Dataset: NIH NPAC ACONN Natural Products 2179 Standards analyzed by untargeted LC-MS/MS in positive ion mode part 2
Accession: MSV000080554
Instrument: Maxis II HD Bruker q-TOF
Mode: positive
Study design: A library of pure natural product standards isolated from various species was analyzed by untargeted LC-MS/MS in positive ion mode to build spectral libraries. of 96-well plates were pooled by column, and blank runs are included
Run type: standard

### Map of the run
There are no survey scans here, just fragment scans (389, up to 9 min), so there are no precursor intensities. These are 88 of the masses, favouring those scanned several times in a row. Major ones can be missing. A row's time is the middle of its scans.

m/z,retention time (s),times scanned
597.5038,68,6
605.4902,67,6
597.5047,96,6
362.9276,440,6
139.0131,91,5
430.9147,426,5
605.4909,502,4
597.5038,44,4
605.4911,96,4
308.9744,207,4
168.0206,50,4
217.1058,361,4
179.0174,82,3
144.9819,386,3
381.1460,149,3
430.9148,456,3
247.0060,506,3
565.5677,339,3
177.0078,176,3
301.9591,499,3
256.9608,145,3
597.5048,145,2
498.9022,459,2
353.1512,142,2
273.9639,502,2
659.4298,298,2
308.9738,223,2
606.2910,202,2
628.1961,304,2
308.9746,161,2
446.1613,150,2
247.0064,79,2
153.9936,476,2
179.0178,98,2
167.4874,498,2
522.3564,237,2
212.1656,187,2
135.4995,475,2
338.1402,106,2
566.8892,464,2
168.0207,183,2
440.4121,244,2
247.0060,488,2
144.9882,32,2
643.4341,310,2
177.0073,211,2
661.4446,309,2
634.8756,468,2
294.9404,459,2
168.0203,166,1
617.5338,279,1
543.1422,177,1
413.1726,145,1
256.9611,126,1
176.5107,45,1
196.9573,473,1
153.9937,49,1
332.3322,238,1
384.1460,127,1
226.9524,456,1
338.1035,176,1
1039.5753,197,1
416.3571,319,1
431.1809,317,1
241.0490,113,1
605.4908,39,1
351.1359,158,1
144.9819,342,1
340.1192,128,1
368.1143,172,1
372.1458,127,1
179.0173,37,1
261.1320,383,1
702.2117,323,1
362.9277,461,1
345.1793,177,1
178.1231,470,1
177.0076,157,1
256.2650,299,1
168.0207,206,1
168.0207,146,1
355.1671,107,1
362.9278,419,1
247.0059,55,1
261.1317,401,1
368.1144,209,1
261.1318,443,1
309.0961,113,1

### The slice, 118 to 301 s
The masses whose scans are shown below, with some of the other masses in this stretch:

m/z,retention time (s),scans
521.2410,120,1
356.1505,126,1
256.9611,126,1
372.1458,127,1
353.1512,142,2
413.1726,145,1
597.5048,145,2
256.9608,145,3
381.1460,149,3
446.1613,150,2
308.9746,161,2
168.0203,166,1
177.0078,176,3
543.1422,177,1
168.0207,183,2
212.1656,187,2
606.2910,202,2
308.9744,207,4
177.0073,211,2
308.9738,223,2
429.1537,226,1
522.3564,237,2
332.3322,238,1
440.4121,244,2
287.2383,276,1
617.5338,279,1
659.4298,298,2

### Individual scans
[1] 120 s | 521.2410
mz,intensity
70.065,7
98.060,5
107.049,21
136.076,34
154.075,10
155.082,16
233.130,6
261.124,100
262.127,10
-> The ion is C28H33N4O6+. Estimated probability 1.00. Likely class: Carboxylic acids and derivatives.

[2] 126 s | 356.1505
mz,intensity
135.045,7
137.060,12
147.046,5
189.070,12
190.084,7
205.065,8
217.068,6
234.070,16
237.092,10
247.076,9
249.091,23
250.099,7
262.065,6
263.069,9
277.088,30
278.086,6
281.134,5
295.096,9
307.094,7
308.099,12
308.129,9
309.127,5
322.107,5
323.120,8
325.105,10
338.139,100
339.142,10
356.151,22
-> Ion C20H22NO5+, likely [M+H]+ of C20H21NO5; structure open. Estimated probability 0.98.
Candidates for C20H21NO5 [M+H]+, with the chance of each: COc1cc2c(cc1O)C1(Cc3ccc4c(c3C1O)OCO4)N(C)CC2, p=0.31; COc1cc2c(cc1O)C1(O)Cc3ccc4c(c3C1N(C)CC2)OCO4 (in silico), p=0.04; something else, p=0.65

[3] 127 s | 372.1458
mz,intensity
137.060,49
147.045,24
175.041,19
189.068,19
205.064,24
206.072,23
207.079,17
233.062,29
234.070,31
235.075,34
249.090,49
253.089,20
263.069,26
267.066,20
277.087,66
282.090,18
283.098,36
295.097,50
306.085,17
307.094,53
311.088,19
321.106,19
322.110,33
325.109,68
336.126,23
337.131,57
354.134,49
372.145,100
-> Ion C20H22NO6+, likely [M+H]+ of C20H21NO6; structure open. Estimated probability 0.93.

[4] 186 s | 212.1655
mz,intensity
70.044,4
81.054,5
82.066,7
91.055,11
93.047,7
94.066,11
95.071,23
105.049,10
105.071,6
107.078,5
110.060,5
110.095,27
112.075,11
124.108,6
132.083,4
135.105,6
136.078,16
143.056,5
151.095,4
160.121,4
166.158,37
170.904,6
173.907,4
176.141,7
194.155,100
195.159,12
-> The ion is C12H22NO2+. Estimated probability 0.97.

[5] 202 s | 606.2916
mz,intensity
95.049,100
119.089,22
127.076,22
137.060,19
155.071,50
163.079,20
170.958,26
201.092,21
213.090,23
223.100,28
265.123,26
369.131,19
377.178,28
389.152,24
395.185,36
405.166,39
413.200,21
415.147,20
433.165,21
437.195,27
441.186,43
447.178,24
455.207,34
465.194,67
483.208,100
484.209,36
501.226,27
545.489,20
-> The ion is C31H44NO11+. Estimated probability 0.99.

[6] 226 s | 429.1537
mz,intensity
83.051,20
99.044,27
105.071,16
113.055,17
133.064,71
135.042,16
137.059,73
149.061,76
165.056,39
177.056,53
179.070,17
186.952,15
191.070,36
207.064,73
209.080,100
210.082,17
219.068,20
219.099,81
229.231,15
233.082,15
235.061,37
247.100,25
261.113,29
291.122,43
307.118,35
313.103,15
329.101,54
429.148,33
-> Ion C21H26NaO8+, likely [M+Na]+ of C21H26O8; structure open. Estimated probability 0.90. Likely class: Benzodioxoles.
Candidates for C21H26O8 [M+Na]+, with the chance of each: CC=C(C)C(=O)OC(c1cc(OC)c2c(c1)OCO2)C(C)OC(=O)C1(C)OC1C, p=0.18; COc1cc(C(OC(=O)C=C(C)C)C(C)OC(=O)C2(C)OC2C)cc2c1OCO2, p=0.14; something else, p=0.68

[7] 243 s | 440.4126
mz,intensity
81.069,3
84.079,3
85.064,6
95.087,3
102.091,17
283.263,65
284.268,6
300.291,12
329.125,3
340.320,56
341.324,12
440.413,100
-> Ion C27H54NO3+, likely [M+H]+ of C27H53NO3; structure open. Estimated probability 0.93.
Candidates for C27H53NO3 [M+H]+, with the chance of each: CCCCCCCCCCCCCCCC(=O)OCCN1C(C)(C)CC(O)CC1(C)C (in silico), p=0.20; something else, p=0.80

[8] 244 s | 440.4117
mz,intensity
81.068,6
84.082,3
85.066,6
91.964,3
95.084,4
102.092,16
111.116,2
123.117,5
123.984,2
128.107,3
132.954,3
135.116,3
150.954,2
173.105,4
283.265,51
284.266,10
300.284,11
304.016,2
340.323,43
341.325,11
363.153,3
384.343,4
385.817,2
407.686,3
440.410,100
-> Ion C27H54NO3+, likely [M+H]+ of C27H53NO3; structure open. Estimated probability 0.91.
Candidates for C27H53NO3 [M+H]+, with the chance of each: CCCCCCCCCCCCCCCC(=O)OCCN1C(C)(C)CC(O)CC1(C)C (in silico), p=0.20; something else, p=0.80

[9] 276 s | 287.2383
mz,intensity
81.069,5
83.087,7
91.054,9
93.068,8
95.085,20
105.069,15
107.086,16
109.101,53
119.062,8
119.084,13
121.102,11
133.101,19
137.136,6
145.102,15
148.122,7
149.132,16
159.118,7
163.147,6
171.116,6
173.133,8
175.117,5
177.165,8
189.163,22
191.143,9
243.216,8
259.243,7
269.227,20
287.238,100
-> The ion is C20H31O+. Estimated probability 1.00.

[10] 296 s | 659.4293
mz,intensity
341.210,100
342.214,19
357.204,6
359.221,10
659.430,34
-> The ion is C40H60NaO6+. Estimated probability 0.98.

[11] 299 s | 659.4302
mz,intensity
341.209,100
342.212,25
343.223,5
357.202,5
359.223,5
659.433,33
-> The ion is C40H60NaO6+. Estimated probability 0.98.

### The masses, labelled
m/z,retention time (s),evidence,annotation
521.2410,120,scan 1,C28H33N4O6+
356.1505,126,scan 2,probably C20H21NO5 [M+H]+
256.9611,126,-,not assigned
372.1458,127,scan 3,probably C20H21NO6 [M+H]+
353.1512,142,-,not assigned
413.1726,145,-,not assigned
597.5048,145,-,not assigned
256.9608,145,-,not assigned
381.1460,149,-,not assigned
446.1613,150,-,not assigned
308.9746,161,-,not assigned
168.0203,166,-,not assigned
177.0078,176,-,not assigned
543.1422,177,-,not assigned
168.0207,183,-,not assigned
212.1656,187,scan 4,C12H22NO2+
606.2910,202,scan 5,C31H44NO11+
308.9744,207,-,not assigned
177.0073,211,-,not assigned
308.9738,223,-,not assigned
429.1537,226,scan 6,probably C21H26O8 [M+Na]+
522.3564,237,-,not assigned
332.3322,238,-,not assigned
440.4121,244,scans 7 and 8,probably C27H53NO3 [M+H]+
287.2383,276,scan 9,C20H31O+
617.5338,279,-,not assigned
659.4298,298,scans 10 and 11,C40H60NaO6+